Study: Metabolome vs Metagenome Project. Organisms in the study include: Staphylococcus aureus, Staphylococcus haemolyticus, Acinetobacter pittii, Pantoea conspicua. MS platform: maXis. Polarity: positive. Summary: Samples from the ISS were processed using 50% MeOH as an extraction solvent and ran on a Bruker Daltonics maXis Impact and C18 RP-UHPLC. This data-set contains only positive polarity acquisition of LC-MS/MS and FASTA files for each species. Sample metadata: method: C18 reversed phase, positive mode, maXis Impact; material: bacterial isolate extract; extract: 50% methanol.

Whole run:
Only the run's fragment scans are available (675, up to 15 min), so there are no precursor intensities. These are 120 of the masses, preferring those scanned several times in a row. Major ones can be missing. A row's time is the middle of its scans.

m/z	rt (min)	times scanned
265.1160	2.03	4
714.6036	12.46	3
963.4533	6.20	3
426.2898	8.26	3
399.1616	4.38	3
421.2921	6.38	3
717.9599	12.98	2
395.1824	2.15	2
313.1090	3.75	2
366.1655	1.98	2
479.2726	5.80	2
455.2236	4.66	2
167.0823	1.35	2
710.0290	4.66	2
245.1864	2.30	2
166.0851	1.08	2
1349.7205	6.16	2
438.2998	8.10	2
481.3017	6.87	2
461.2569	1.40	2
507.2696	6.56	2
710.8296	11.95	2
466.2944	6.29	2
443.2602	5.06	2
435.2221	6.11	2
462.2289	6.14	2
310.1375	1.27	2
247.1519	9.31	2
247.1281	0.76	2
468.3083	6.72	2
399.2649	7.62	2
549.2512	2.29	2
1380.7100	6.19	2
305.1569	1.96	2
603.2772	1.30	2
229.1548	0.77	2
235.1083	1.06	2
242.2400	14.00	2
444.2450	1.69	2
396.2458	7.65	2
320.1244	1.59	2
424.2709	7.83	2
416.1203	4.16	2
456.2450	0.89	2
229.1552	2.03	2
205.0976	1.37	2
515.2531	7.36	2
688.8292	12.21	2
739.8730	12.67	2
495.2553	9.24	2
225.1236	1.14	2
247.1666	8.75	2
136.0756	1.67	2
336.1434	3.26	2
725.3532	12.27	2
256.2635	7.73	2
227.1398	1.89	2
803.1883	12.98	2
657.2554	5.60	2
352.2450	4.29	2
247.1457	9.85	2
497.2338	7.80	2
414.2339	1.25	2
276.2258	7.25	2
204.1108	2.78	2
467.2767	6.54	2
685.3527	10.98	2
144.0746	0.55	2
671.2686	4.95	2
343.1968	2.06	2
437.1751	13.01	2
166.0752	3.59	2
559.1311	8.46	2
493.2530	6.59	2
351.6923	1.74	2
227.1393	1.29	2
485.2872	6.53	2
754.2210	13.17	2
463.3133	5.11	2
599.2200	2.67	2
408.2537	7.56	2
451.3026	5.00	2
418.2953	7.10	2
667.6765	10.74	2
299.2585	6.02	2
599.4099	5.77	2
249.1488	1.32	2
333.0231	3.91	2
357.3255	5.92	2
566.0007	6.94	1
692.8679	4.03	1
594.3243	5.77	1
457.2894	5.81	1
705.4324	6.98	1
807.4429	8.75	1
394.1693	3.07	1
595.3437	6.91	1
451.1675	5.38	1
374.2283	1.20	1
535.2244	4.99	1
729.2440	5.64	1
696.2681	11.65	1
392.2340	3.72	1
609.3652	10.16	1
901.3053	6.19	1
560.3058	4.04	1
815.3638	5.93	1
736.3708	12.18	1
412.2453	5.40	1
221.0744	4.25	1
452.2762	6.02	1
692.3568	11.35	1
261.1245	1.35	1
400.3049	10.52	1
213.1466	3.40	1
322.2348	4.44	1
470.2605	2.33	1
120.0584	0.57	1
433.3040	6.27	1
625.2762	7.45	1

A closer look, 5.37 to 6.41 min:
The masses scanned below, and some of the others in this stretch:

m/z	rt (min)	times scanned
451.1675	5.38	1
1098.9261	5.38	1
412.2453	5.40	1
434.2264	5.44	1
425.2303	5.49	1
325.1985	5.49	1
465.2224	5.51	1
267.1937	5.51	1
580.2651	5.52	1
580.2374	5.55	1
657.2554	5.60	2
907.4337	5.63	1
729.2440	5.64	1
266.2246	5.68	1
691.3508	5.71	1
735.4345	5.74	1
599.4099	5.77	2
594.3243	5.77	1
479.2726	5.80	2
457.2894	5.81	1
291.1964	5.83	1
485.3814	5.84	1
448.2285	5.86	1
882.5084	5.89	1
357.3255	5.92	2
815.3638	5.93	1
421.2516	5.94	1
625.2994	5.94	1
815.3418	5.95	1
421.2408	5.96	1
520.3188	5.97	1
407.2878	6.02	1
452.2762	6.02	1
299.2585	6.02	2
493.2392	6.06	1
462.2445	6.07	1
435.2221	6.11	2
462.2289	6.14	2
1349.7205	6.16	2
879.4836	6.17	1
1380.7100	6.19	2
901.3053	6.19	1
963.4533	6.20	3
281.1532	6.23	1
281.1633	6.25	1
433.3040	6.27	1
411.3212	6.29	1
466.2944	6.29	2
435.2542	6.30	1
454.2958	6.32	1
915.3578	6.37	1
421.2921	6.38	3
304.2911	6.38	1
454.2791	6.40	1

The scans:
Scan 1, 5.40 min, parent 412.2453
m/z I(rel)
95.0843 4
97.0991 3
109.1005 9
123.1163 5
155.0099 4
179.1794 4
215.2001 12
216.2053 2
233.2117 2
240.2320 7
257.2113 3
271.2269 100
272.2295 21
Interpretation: Fragments are those of a lysophosphatidylethanolamine. Mass fits LPE 13:0, C18H38NO7P, as [M+H]+.
Assigned peaks:
m/z 271.2269 C16H31O3+ loss of C2H8NO4P
m/z 240.2320 C15H30NO+ loss of C3H9O6P
m/z 215.2001 C13H27O2+ loss of C5H12NO5P
m/z 155.0099 C3H8O5P+
m/z 123.1163 C9H15+
m/z 109.1005 C8H13+

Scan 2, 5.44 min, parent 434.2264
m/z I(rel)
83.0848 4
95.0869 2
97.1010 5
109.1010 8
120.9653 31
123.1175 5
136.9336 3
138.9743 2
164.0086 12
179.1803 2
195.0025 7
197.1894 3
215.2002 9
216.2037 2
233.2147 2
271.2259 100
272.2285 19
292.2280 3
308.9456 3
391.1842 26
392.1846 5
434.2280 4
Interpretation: Elutes with scan 1, and the two masses fit one molecule, C18H38NO7P, as [M+H]+ there and [M+Na]+ here. [M+Na]+ of LPE 13:0, C18H38NO7P. (p = 0.91).
Assigned peaks:
m/z 434.2280 C18H38NNaO7P+ precursor
m/z 391.1842 C16H33NaO7P+ loss of C2H5N
m/z 271.2259 C16H31O3+ loss of C2H7NNaO4P
m/z 215.2002 C13H27O2+
m/z 195.0025 C3H9NaO6P+
m/z 164.0086 C2H8NNaO4P+
m/z 123.1175 C9H15+
m/z 109.1010 C8H13+
m/z 97.1010 C7H13+

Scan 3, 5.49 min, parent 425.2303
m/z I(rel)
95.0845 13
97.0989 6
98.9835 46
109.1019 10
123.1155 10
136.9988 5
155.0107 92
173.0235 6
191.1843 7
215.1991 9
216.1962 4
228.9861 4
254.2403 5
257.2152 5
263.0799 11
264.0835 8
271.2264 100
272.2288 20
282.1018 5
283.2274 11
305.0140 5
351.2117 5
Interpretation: Best ion formula, uncertain: C19H38O8P+. (p = 0.87). Likely class: Glycerophospholipids.
Assigned peaks:
m/z 283.2274 C17H31O3+ loss of C2H7O5P
m/z 271.2264 C16H31O3+ loss of C3H7O5P
m/z 215.1991 C13H27O2+
m/z 155.0107 C3H8O5P+
m/z 136.9988 C3H6O4P+
m/z 109.1019 C8H13+
m/z 98.9835 H4O4P+
m/z 95.0845 C7H11+

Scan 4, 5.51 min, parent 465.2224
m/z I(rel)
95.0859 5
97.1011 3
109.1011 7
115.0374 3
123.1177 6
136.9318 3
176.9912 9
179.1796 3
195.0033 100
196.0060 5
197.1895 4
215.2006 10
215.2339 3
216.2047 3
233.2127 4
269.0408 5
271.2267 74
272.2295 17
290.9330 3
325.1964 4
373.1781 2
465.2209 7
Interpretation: Likely formula C19H39O9P ([M+Na]+, ion C19H39NaO9P+). (p = 0.95).
Assigned peaks:
m/z 465.2209 C19H39NaO9P+ precursor
m/z 271.2267 C16H31O3+ loss of C3H8NaO6P
m/z 215.2006 C13H27O2+
m/z 195.0033 C3H9NaO6P+
m/z 176.9912 C3H7NaO5P+
m/z 109.1011 C8H13+
m/z 95.0859 C7H11+

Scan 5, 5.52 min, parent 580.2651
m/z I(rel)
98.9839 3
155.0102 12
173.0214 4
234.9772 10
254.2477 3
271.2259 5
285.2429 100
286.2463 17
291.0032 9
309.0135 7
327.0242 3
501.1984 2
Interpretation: Ion formula C22H48NO12P2+; adduct and structure open. (p = 0.91).
Assigned peaks:
m/z 285.2429 C17H33O3+
m/z 271.2259 C16H31O3+
m/z 155.0102 C3H8O5P+

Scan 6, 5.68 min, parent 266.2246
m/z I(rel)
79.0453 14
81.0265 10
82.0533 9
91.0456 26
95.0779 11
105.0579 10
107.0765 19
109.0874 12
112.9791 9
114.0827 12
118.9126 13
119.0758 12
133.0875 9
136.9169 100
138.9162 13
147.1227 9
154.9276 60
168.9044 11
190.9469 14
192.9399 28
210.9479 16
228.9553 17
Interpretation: Formula: undetermined. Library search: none.

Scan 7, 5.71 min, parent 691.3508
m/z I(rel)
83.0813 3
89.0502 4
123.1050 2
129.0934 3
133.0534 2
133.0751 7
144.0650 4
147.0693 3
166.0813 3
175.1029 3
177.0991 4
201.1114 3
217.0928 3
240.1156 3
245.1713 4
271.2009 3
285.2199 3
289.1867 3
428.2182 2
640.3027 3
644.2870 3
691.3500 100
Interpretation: Low-mass fragments fit 144.0650 C6H10NO3+, 133.0751 C8H9N2+. Formula: undetermined. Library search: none.

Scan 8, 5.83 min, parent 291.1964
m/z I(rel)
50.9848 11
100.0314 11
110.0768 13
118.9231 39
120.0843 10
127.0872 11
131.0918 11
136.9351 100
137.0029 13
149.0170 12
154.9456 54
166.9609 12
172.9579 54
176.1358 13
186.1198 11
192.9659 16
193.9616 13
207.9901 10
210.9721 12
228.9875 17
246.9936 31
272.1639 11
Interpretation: Low-mass fragments fit 127.0872 C6H11N2O+. Formula: undetermined. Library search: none.

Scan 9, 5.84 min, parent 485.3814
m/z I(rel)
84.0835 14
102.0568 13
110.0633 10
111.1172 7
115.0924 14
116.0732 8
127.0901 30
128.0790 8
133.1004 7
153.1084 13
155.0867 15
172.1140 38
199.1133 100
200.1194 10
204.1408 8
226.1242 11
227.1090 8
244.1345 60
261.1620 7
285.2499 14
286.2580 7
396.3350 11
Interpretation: Low-mass fragments fit 133.1004 C10H13+, 111.1172 C8H15+. Formula: undetermined. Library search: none.

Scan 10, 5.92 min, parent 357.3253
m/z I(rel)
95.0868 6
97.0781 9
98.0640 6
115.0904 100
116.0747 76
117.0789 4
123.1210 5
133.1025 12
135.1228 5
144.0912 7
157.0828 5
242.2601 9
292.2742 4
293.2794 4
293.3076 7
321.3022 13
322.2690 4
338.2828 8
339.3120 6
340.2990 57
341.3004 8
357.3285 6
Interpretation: Mass differences fit NH3 to 340.2990, 2 H2O to 321.3022. Formula: undetermined. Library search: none.

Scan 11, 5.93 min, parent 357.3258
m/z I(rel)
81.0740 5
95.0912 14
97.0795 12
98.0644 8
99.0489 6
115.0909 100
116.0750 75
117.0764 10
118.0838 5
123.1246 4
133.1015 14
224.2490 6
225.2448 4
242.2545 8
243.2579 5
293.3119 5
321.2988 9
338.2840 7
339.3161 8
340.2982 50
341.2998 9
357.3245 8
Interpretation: Mass differences fit NH3 to 340.2982. Low-mass fragments fit 133.1015 C10H13+. Formula: undetermined. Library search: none.

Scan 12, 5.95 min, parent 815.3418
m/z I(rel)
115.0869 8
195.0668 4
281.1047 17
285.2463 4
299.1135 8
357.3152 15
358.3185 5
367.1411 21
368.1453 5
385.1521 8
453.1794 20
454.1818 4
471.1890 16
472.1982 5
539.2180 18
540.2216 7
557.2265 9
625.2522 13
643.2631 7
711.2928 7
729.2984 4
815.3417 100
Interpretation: Low-mass fragments fit 115.0869 C5H11N2O+. Formula: undetermined. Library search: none.

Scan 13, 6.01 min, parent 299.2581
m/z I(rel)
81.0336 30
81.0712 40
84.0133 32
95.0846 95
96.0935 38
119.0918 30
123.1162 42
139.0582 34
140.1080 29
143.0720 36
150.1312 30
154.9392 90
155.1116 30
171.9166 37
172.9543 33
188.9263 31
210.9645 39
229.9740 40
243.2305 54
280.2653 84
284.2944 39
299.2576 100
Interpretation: Ion formula C18H35O3+; adduct and structure open. Much of the strong signal is not assigned to this ion.

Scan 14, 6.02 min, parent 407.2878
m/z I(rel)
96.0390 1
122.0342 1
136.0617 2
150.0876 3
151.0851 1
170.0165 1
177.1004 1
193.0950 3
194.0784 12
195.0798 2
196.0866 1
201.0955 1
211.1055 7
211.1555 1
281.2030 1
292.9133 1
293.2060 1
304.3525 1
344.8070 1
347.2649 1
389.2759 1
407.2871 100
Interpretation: Likely formula C21H40N2O4 ([M+Na]+, ion C21H40N2NaO4+). (p = 0.82).
Assigned peaks:
m/z 407.2871 C21H40N2NaO4+ precursor
m/z 389.2759 C21H38N2NaO3+ loss of H2O
m/z 347.2649 C19H36N2NaO2+ loss of C2H4O2
m/z 211.1055 C8H16N2NaO3+ loss of C13H24O
m/z 194.0784 C8H13NNaO3+
m/z 193.0950 C8H14N2NaO2+
m/z 177.1004 C8H14N2NaO+

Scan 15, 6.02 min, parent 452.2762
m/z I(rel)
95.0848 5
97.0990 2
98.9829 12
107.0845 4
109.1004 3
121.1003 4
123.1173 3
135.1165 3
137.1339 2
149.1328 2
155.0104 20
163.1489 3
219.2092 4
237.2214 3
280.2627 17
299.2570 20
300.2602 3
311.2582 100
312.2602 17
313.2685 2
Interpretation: LPE 16:1, C21H42NO7P, [M+H]+; lysophosphatidylethanolamine by its class-specific fragments. The chain is known only by its carbons and double bonds.
Assigned peaks:
m/z 311.2582 C19H35O3+ loss of C2H8NO4P
m/z 299.2570 C18H35O3+ loss of C3H8NO4P
m/z 280.2627 C18H34NO+ loss of C3H9O6P
m/z 155.0104 C3H8O5P+
m/z 121.1003 C9H13+
m/z 95.0848 C7H11+

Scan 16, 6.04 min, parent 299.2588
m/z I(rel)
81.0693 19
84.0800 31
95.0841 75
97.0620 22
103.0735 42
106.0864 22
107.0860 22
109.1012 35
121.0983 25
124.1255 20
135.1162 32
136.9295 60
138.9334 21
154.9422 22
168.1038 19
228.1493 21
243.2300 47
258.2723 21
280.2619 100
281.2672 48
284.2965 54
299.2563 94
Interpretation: Low-mass fragments fit 109.1012 C8H13+, 84.0800 C5H10N+, 81.0693 C6H9+. Often a marker: 84.0800 (lysine or pipecolate immonium); isomers are possible. Formula: undetermined. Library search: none.

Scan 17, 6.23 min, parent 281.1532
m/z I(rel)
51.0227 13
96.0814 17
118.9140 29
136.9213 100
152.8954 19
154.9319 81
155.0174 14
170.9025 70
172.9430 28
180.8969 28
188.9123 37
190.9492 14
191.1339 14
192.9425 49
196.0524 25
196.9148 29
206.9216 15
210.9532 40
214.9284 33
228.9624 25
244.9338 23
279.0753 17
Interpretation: Low-mass fragments fit 96.0814 C6H10N+, 51.0227 C4H3+. Formula: undetermined. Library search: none.

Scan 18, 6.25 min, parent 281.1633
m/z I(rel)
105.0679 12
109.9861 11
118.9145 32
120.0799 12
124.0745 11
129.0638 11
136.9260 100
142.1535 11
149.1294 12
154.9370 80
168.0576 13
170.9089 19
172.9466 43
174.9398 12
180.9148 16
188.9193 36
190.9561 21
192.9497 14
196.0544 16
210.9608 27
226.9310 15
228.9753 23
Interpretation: Low-mass fragments fit 120.0799 C8H10N+. Formula: undetermined. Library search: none.

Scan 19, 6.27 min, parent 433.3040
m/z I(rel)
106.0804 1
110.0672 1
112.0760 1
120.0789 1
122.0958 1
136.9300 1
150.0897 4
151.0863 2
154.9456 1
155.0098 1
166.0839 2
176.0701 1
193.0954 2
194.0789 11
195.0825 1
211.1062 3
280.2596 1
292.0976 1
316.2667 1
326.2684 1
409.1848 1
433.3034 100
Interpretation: Likely formula C23H42N2O4 ([M+Na]+, ion C23H42N2NaO4+). A better scan would help confirm this. (p = 0.70).
Assigned peaks:
m/z 433.3034 C23H42N2NaO4+ precursor
m/z 326.2684 C19H36NO3+ loss of C4H6NNaO
m/z 280.2596 C16H35NNaO+ loss of C7H7NO3
m/z 211.1062 C10H15N2O3+
m/z 194.0789 C8H13NNaO3+
m/z 193.0954 C8H14N2NaO2+
m/z 176.0701 C10H10NO2+
m/z 166.0839 C7H13NNaO2+
m/z 151.0863 C8H11N2O+
m/z 122.0958 C8H12N+
m/z 120.0789 C6H11NNa+
m/z 112.0760 C6H10NO+

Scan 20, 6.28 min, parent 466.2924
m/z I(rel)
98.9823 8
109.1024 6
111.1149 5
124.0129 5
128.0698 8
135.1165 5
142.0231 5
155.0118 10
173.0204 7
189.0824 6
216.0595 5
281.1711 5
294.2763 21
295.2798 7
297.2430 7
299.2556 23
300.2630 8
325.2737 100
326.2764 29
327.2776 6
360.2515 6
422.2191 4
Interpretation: LPE 17:1, C22H44NO7P, [M+H]+; lysophosphatidylethanolamine by its class-specific fragments.
Assigned peaks:
m/z 360.2515 C22H34NO3+
m/z 325.2737 C20H37O3+ loss of C2H8NO4P
m/z 299.2556 C18H35O3+ loss of C4H10NO4P
m/z 297.2430 C18H33O3+ loss of C4H12NO4P
m/z 173.0204 C3H10O6P+
m/z 135.1165 C10H15+
m/z 128.0698 C6H10NO2+

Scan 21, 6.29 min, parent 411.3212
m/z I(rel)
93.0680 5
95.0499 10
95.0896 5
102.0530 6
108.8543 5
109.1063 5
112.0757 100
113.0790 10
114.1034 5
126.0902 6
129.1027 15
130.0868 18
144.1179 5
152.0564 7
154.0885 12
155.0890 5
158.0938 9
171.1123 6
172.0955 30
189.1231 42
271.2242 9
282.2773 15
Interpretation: Elutes with scan 19, and the two masses fit one molecule, C23H42N2O4, as [M+Na]+ there and [M+H]+ here. That would make the ion C23H43N2O4+.
Assigned peaks:
m/z 282.2773 C18H36NO+ loss of C5H7NO3
m/z 189.1231 C8H17N2O3+
m/z 172.0955 C8H14NO3+
m/z 171.1123 C8H15N2O2+
m/z 130.0868 C6H12NO2+
m/z 129.1027 C6H13N2O+
m/z 126.0902 C7H12NO+
m/z 112.0757 C6H10NO+
m/z 95.0499 C6H7O+

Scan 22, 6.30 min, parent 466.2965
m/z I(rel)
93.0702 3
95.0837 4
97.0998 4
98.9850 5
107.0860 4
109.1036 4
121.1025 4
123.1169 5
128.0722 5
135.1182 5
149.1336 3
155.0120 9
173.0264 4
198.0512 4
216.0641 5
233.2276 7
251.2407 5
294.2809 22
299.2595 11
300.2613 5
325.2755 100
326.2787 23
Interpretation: Mass differences fit C2H8NO4P to 325.2755. Low-mass fragments fit 123.1169 C9H15+. Formula: undetermined. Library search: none.

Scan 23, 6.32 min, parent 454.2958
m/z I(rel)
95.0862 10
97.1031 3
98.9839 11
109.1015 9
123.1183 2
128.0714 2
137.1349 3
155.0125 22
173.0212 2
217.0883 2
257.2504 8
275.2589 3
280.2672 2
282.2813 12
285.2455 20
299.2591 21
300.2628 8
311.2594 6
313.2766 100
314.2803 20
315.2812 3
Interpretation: Best ion formula, uncertain: C21H45NO7P+. A better scan would help confirm this.

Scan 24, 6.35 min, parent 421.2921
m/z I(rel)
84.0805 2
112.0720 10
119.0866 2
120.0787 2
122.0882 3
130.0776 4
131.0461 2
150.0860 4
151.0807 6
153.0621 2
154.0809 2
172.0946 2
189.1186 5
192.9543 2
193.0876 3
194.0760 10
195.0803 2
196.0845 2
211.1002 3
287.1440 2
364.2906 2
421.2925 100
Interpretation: Low-mass fragments fit 84.0805 C5H10N+. Often a marker: 84.0805 (lysine or pipecolate immonium); isomers are possible. Formula: undetermined. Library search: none.

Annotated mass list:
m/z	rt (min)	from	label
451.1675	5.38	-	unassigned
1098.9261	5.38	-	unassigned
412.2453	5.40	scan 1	LPE 13:0, C18H38NO7P [M+H]+
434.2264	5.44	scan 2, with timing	probably [M+Na]+ of the molecule that gives 412.2453 (LPE 13:0)
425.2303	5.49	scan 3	tentatively C19H38O8P+
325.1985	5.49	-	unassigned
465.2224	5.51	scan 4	probably C19H39O9P [M+Na]+
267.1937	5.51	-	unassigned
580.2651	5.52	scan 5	C22H48NO12P2+
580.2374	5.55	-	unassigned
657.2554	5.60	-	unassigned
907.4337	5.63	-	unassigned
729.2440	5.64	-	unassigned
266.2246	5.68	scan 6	unassigned
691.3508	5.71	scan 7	unassigned
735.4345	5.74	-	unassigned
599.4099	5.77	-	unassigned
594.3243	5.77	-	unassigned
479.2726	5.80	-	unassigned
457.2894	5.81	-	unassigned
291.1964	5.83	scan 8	unassigned
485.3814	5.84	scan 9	unassigned
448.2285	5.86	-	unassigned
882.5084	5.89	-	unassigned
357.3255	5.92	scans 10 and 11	unassigned
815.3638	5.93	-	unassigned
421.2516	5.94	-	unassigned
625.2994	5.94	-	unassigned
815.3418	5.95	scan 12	unassigned
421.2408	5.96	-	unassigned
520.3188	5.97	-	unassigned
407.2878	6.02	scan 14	probably C21H40N2O4 [M+Na]+
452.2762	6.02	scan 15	LPE 16:1, C21H42NO7P [M+H]+
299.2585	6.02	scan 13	probably C18H35O3+ (the spectrum may be mixed)
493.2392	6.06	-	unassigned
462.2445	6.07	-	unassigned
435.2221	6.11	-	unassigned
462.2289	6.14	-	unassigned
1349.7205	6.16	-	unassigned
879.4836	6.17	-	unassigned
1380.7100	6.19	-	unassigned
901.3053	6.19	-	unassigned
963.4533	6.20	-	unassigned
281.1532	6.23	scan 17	unassigned
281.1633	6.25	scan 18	unassigned
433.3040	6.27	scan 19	probably C23H42N2O4 [M+Na]+
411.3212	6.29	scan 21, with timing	probably [M+H]+ of the molecule that gives 433.3040 (C23H42N2O4)
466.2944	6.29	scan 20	LPE 17:1, C22H44NO7P [M+H]+
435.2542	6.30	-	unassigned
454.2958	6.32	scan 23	tentatively C21H45NO7P+
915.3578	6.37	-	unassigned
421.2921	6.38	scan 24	unassigned
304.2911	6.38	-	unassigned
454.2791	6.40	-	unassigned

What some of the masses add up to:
- At 5.40 min, 2 masses probably come from one molecule, LPE 13:0 (C18H38NO7P): 412.2453 [M+H]+ and 434.2264 [M+Na]+.
- At 6.27 min, 2 masses probably come from one molecule, C23H42N2O4: 433.3040 [M+Na]+ and 411.3212 [M+H]+.